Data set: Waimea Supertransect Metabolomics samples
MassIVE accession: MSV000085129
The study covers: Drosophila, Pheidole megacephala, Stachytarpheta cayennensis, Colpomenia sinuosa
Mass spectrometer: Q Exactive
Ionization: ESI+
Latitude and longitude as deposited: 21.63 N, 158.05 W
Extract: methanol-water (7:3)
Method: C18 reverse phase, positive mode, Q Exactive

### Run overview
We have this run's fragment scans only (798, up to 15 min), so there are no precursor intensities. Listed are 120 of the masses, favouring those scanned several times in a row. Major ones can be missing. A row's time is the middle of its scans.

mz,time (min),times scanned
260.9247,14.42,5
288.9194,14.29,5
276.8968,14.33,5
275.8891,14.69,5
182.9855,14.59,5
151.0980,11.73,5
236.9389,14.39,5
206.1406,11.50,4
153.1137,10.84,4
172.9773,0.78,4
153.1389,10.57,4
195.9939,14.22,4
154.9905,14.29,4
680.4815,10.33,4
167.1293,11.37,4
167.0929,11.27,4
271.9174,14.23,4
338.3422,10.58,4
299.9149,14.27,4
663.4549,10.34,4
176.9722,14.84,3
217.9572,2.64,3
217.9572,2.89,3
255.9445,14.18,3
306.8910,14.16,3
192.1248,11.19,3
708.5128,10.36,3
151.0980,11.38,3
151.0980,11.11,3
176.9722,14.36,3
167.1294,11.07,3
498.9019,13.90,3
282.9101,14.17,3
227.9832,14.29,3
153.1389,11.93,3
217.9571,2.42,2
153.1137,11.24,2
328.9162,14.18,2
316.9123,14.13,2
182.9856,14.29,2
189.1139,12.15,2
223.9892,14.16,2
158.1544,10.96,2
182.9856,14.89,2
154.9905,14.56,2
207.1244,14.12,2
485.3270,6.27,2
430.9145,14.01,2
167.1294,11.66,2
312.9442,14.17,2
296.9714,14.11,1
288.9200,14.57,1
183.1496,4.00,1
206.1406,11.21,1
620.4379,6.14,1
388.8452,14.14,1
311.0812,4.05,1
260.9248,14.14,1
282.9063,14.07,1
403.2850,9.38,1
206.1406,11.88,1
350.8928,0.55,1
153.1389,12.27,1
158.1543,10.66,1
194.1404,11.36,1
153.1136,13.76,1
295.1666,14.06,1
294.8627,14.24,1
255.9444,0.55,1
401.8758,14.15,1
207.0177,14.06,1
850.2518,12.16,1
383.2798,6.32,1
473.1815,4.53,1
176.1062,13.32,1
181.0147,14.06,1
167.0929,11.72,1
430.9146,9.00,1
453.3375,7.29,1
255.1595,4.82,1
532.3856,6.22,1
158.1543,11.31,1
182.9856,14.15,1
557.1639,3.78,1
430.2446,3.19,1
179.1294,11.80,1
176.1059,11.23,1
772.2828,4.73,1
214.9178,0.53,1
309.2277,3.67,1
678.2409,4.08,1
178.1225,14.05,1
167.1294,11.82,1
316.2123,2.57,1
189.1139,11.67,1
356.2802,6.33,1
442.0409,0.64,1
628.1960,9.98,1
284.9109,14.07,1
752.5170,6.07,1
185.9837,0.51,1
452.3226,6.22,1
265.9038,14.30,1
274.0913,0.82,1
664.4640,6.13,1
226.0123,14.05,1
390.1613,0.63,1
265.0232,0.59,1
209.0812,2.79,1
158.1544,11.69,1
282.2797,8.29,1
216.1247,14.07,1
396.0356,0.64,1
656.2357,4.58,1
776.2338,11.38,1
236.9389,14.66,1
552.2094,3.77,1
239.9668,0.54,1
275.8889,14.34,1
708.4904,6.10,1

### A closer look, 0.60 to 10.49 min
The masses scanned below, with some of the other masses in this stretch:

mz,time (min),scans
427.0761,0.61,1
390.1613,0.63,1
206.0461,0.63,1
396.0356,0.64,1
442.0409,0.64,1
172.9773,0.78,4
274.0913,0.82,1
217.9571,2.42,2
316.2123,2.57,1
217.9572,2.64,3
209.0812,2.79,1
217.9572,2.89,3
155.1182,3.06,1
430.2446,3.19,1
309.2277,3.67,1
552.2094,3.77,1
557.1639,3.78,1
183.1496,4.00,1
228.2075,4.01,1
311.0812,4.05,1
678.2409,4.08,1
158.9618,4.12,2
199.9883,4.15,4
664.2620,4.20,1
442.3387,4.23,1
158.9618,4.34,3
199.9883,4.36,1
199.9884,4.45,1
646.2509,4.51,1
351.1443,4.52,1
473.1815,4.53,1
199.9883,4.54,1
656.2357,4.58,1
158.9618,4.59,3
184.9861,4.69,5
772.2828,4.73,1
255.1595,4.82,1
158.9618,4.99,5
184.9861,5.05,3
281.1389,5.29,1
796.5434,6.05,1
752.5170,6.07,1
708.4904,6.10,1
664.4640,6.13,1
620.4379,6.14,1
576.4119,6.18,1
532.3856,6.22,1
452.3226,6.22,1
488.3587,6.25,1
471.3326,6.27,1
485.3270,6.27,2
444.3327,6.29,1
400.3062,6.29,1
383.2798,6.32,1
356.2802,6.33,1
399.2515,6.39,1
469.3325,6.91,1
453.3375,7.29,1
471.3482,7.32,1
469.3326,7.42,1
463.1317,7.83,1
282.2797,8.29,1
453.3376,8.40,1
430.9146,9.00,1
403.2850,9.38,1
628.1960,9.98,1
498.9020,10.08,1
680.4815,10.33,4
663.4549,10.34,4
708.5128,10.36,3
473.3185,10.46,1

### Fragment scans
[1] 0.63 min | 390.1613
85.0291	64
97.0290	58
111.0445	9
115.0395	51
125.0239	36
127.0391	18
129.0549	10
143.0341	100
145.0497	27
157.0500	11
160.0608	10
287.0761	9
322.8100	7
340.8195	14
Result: Assigned ions: 143.0341 C6H7O4+, 97.0290 C5H5O2+, 85.0291 C4H5O2+. C13H28NO12+; most likely C13H24O12 as [M+NH4]+. No structure assigned. Class: Organooxygen compounds.

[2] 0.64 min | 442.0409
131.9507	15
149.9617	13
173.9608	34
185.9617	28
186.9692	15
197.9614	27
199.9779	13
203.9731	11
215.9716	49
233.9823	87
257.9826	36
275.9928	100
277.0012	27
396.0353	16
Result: Reads as inorganic or metal-containing ion.

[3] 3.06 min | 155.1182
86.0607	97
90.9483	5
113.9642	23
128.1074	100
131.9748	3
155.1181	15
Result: C8H15N2O+; most likely C8H14N2O as [M+H]+. No structure assigned.
Ranked candidates for C8H14N2O [M+H]+: 4-propan-2-ylmorpholine-3-carbonitrile, CC(C)N1CCOCC1C#N, p=0.14; 2-methyl-2-morpholin-4-ylpropanenitrile, CC(C)(C#N)N1CCOCC1, p=0.03; not listed, p=0.83

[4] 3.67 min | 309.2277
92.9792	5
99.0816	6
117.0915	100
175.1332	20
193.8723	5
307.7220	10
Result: C15H33O6+; most likely C15H32O6 as [M+H]+. No structure assigned. Class: Organooxygen compounds.
Ranked candidates for C15H32O6 [M+H]+: PPG (5), CC(O)COC(C)COC(C)COC(C)COC(C)CO, p=0.20; OCCCOCCCOCCCOCCCOCCCO, p=0.10; CC(O)COCC(C)OC(C)COCC(C)OC(C)CO, p=0.08; CC(O)COC(C)COCC(C)OCC(C)OCC(C)O, p=0.05; CC(O)COCC(C)OCC(C)OCC(C)OCC(C)O (in silico), p=0.03; not listed, p=0.54

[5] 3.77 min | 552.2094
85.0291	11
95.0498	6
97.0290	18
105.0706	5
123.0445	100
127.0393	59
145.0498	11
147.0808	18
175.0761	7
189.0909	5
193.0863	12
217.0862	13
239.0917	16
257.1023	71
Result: Assigned ions: 257.1023 C12H17O6+, 123.0445 C7H7O2+. C26H34NO12+; most likely C26H30O12 as [M+NH4]+. No structure assigned.

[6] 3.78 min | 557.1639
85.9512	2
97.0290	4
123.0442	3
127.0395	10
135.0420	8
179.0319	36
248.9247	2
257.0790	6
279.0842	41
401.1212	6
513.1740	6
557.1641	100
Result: Appears at about the same time as scan 5, and together they fit one molecule, C26H30O12, as [M+NH4]+ there and [M+Na]+ here. The ion is then C26H30NaO12+.

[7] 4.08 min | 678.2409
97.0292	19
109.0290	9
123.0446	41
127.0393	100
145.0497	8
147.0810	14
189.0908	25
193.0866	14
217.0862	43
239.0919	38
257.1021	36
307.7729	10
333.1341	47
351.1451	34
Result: Candidate ion formulas, none certain: C32H40NO15+, score 0.65. The first would be C32H36O15 as [M+NH4]+. Under C32H40NO15+: fragment formulas: 333.1341 C18H21O6+, 257.1021 C12H17O6+, 239.0919 C12H15O5+, 217.0862 C13H13O3+, 127.0393 C6H7O3+, 123.0446 C7H7O2+.

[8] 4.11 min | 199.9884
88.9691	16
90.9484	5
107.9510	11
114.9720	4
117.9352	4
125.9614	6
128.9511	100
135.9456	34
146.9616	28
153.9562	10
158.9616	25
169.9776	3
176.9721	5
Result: Reads as inorganic or metal-containing ion.

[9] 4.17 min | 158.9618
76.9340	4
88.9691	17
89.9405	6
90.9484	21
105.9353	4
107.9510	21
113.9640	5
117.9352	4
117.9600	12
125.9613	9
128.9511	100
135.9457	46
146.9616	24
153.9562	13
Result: Reads as salt cluster ion.

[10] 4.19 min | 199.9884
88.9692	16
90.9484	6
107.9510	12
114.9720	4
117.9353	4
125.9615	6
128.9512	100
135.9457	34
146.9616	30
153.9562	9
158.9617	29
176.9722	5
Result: Reads as inorganic or metal-containing ion.

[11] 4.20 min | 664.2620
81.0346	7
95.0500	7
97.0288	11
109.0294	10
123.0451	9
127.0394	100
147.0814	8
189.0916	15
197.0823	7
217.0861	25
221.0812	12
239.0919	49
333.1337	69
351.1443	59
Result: Candidate ion formulas, none certain: C32H42NO14+, score 0.52. The first would be C32H38O14 as [M+NH4]+.

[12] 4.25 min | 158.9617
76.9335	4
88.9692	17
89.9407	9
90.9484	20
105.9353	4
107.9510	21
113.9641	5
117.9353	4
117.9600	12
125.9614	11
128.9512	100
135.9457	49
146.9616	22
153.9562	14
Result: Reads as salt cluster ion.

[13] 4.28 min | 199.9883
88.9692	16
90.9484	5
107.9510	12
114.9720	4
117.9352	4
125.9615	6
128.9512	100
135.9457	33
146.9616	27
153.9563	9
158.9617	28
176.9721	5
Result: Reads as inorganic or metal-containing ion.

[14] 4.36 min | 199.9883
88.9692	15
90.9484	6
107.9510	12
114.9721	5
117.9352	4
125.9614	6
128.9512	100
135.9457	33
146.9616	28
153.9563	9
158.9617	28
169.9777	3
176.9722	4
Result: Reads as inorganic or metal-containing ion.

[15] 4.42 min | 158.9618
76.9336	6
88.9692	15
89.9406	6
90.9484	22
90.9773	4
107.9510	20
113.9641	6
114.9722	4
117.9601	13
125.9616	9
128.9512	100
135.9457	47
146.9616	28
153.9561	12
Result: Reads as salt cluster ion.

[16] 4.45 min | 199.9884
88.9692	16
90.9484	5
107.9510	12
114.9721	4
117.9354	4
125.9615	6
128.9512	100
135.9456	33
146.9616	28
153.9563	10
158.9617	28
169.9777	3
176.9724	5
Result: Reads as inorganic or metal-containing ion.

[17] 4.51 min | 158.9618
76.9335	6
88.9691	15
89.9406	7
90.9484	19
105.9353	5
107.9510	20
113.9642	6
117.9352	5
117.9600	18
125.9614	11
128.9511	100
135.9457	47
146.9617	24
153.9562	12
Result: Reads as salt cluster ion.

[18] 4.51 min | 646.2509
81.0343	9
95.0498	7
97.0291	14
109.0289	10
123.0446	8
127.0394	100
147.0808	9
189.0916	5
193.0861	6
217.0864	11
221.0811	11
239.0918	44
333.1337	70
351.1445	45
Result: Ion formula probably C32H40NO13+.

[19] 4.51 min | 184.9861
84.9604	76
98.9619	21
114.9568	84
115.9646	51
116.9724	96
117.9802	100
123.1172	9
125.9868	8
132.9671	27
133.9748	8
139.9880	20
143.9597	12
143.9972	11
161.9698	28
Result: Reads as inorganic or metal-containing ion.

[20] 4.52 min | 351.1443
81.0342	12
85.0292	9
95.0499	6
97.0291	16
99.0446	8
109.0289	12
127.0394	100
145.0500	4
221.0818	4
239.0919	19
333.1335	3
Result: Ion formula C18H23O7+; adduct and structure open.

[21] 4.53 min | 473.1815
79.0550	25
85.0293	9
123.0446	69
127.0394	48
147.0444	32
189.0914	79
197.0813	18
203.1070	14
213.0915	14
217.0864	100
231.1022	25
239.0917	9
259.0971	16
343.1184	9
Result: Fragments: 217.0864 C13H13O3+, 189.0914 C12H13O2+, 123.0446 C7H7O2+. Formula only (level 4): ion C25H29O9+; adduct uncertain.

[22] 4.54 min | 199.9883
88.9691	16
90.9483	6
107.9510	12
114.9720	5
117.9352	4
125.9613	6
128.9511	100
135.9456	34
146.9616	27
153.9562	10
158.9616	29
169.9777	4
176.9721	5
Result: Reads as inorganic or metal-containing ion.

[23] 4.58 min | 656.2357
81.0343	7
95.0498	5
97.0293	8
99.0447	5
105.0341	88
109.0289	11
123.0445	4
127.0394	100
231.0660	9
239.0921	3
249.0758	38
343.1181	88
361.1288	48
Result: C33H38NO13+; most likely C33H34O13 as [M+NH4]+. No structure assigned. This scan alone may not settle the call.

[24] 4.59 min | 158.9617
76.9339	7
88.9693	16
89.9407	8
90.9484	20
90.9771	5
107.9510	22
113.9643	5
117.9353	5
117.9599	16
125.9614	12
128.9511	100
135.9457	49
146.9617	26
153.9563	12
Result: Reads as salt cluster ion.

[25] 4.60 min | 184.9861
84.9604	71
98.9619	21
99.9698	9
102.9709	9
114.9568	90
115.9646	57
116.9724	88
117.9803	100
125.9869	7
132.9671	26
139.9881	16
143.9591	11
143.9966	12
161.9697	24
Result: Reads as inorganic or metal-containing ion.

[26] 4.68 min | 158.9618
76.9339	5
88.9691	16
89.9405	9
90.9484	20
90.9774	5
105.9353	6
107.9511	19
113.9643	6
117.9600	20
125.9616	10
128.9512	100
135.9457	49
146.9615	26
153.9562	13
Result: Reads as salt cluster ion.

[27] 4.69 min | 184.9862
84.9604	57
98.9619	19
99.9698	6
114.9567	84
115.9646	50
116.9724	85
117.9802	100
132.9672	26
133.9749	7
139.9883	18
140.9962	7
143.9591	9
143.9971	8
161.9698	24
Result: Reads as inorganic or metal-containing ion.

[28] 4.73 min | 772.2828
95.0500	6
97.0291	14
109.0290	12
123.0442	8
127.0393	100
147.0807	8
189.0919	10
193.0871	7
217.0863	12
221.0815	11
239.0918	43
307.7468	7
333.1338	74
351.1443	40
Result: No confident match or formula.

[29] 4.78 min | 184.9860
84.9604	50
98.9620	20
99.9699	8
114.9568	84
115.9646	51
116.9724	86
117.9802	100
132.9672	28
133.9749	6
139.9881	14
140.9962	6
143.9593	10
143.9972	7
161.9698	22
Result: Reads as inorganic or metal-containing ion.

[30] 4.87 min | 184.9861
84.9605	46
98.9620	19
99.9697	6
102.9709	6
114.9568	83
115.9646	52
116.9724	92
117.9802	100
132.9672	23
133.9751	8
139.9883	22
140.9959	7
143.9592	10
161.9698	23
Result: Reads as inorganic or metal-containing ion.

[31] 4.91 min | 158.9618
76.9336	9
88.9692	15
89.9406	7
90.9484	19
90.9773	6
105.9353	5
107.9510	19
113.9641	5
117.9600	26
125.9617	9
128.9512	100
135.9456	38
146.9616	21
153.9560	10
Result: Reads as salt cluster ion.

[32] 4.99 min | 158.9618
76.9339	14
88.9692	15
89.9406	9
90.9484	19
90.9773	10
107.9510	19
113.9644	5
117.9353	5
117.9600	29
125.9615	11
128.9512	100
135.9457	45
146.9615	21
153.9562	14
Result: Reads as salt cluster ion.

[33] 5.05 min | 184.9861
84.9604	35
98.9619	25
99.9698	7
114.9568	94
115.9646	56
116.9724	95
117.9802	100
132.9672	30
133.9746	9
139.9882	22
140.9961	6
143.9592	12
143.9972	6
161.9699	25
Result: Reads as inorganic or metal-containing ion.

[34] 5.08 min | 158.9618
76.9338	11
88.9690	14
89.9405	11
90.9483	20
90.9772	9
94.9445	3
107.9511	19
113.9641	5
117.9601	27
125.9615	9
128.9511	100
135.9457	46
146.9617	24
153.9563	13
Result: Reads as salt cluster ion.

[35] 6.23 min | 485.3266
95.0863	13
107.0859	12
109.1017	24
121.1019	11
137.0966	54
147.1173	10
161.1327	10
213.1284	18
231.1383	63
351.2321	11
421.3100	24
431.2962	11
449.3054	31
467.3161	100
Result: Ion formula C30H45O5+; adduct and structure open.

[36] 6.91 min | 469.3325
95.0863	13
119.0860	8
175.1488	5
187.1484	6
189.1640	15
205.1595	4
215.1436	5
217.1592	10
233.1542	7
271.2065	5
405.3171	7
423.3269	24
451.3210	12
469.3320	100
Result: Assigned product ions: 423.3269 C29H43O2+, 189.1640 C14H21+. Ion formula C30H45O4+; adduct and structure open.

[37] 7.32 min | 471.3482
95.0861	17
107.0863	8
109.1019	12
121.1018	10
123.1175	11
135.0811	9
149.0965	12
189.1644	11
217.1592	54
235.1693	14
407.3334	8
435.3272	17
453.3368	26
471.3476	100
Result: Fragment formulas: 453.3368 C30H45O3+, 435.3272 C30H43O2+, 235.1693 C15H23O2+, 217.1592 C15H21O+, 149.0965 C10H13O+, 95.0861 C7H11+. C30H47O4+; most likely C30H46O4 as [M+H]+. No structure assigned. Class: Prenol lipids.
Ranked candidates for C30H46O4 [M+H]+: enoxolone, CC1(C(=O)O)CCC2(C)CCC3(C)C(=CC(=O)C4C5(C)CCC(O)C(C)(C)C5CCC43C)C2C1, p=0.27; CC(=CCCC(CO)C1CCC2(C)C3=C(CCC12C)C1(C)CCC(=O)C(C)(C)C1CC3)C(=O)O, p=0.14; CC1(C)CCC2(O)CCC3(C)C(C(=O)CC4C5(C)CC(=CO)C(=O)C(C)(C)C5CCC43C)C2C1, p=0.08; CC(C)(O)C1CCC2(C)C1C(=O)CC1(C)C2CCC2C3(C)CCC(=O)C(C)(C)C3C(=O)CC21C, p=0.06; not listed, p=0.45

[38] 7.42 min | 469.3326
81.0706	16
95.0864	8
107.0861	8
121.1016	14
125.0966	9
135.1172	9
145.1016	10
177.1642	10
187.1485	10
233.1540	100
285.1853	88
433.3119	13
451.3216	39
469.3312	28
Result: Ion formula C30H45O4+; adduct and structure open.

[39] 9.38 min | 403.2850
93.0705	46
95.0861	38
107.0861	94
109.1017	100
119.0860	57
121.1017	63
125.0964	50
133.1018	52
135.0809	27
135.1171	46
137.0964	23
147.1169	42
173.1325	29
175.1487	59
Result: Ion formula C25H39O4+; adduct and structure open.

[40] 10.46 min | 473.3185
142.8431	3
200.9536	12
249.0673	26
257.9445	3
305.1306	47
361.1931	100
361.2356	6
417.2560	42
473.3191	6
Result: Fragment formulas: 417.2560 C25H38O3P+, 361.1931 C21H30O3P+, 305.1306 C17H22O3P+. C29H46O3P+; most likely C29H45O3P as [M+H]+. No structure assigned. Class: Benzene and substituted derivatives.
Ranked candidates for C29H45O3P [M+H]+: CC(C)(C)c1ccc(OP(C)(=O)Oc2ccc(C(C)(C)C)cc2C(C)(C)C)c(C(C)(C)C)c1, p=0.25; bis(2,4-ditert-butylphenyl) methyl phosphite, COP(Oc1ccc(C(C)(C)C)cc1C(C)(C)C)Oc1ccc(C(C)(C)C)cc1C(C)(C)C, p=0.14; Cc1cc(C(C)(C)C)c(OP(O)Oc2ccc(C(C)(C)C)cc2C(C)(C)C)c(C(C)(C)C)c1, p=0.11; not listed, p=0.50

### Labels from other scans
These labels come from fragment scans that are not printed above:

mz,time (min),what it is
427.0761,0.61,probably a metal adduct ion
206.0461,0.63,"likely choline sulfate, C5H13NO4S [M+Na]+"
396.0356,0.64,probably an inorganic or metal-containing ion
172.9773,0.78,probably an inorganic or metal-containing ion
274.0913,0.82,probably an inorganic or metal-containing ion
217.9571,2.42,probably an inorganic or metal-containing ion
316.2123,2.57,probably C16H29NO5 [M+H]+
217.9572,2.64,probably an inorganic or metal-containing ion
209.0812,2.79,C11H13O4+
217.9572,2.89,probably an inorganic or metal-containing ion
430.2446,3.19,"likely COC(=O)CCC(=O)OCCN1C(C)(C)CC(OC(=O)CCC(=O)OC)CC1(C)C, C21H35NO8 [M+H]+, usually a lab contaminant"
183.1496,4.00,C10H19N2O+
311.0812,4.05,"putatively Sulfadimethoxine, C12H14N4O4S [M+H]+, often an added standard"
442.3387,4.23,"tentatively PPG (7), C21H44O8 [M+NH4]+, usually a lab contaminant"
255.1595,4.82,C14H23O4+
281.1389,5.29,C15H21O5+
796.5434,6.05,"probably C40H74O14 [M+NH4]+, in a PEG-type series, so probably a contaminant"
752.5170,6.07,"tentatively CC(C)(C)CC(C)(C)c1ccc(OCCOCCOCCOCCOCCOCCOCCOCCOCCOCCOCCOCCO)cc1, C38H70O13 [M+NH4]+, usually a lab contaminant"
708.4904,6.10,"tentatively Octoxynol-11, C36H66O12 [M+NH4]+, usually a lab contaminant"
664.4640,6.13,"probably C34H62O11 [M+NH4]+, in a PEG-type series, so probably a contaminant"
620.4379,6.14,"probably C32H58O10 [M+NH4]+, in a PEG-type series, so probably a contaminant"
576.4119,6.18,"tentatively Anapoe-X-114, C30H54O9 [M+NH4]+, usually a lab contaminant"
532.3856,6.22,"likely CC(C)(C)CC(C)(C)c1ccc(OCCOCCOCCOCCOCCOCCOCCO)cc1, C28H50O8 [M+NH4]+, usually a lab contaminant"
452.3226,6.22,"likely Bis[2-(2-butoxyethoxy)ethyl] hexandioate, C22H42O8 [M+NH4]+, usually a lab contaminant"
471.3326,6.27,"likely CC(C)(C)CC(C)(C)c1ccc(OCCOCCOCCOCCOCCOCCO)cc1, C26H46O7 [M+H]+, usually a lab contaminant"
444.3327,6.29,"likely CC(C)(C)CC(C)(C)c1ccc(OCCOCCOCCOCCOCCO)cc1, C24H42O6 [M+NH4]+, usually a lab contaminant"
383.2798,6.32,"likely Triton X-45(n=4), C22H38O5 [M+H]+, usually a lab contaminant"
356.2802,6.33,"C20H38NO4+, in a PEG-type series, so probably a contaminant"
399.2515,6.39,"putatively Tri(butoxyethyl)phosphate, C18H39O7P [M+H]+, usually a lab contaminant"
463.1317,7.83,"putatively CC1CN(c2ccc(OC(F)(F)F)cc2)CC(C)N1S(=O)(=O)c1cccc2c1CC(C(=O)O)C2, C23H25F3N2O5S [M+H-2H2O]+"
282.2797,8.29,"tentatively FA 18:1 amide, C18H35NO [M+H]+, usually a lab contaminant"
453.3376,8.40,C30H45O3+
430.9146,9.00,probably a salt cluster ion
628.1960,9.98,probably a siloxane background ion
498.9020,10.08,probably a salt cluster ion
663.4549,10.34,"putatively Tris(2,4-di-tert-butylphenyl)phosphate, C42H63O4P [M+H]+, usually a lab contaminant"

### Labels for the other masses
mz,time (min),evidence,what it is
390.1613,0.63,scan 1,probably C13H24O12 [M+NH4]+
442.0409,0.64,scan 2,probably an inorganic or metal-containing ion
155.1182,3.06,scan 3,probably C8H14N2O [M+H]+
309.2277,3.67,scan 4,probably C15H32O6 [M+H]+
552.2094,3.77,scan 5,probably C26H30O12 [M+NH4]+
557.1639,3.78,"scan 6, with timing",probably [M+Na]+ of the molecule that gives 552.2094 (C26H30O12)
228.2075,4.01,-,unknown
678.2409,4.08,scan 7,unknown
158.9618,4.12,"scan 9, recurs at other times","probably a salt cluster ion (perhaps background, or a peak's tail)"
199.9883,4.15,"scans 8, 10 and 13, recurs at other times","probably an inorganic or metal-containing ion (perhaps background, or a peak's tail)"
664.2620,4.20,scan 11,unknown
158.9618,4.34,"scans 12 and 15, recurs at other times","probably a salt cluster ion (perhaps background, or a peak's tail)"
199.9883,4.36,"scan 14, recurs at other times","probably an inorganic or metal-containing ion (perhaps background, or a peak's tail)"
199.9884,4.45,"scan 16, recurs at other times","probably an inorganic or metal-containing ion (perhaps background, or a peak's tail)"
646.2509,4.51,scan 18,tentatively C32H40NO13+
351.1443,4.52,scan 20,C18H23O7+
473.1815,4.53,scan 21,C25H29O9+
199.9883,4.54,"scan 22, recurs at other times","probably an inorganic or metal-containing ion (perhaps background, or a peak's tail)"
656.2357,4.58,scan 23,probably C33H34O13 [M+NH4]+
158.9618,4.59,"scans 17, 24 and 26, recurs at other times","probably a salt cluster ion (perhaps background, or a peak's tail)"
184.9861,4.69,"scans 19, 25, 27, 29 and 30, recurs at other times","probably an inorganic or metal-containing ion (perhaps background, or a peak's tail)"
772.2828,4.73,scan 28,unknown
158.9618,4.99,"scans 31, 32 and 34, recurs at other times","probably a salt cluster ion (perhaps background, or a peak's tail)"
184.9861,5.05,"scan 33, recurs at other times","probably an inorganic or metal-containing ion (perhaps background, or a peak's tail)"
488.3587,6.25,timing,"probably [M+NH4]+ of the molecule that gives 471.3326 (C26H46O7), usually a lab contaminant"
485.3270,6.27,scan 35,C30H45O5+
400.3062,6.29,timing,"probably [M+NH4]+ of the molecule that gives 383.2798 (likely Triton X-45(n=4)), usually a lab contaminant"
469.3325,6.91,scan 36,C30H45O4+
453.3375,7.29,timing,probably [M+H-H2O]+ of the molecule that gives 471.3482 (C30H46O4)
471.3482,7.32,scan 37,probably C30H46O4 [M+H]+
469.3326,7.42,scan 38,C30H45O4+
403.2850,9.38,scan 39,C25H39O4+
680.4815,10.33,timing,"probably [M+NH4]+ of the molecule that gives 663.4549 (putatively Tris(2,4-di-tert-butylphenyl)phosphate), usually a lab contaminant"
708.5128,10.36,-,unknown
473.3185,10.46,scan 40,probably C29H45O3P [M+H]+

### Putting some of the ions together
- At 3.77 min, 2 masses probably come from one molecule, C26H30O12: 552.2094 [M+NH4]+ and 557.1639 [M+Na]+.
- At 6.27 min, 2 masses probably come from one molecule, likely CC(C)(C)CC(C)(C)c1ccc(OCCOCCOCCOCCOCCOCCO)cc1 (C26H46O7), usually a lab contaminant: 471.3326 [M+H]+ and 488.3587 [M+NH4]+.
- At 6.32 min, 2 masses probably come from one molecule, likely Triton X-45(n=4) (C22H38O5), usually a lab contaminant: 383.2798 [M+H]+ and 400.3062 [M+NH4]+.
- At 7.32 min, 2 masses probably come from one molecule, C30H46O4: 471.3482 [M+H]+ and 453.3375 [M+H-H2O]+.
- At 10.34 min, 2 masses probably come from one molecule, putatively Tris(2,4-di-tert-butylphenyl)phosphate (C42H63O4P), usually a lab contaminant: 663.4549 [M+H]+ and 680.4815 [M+NH4]+.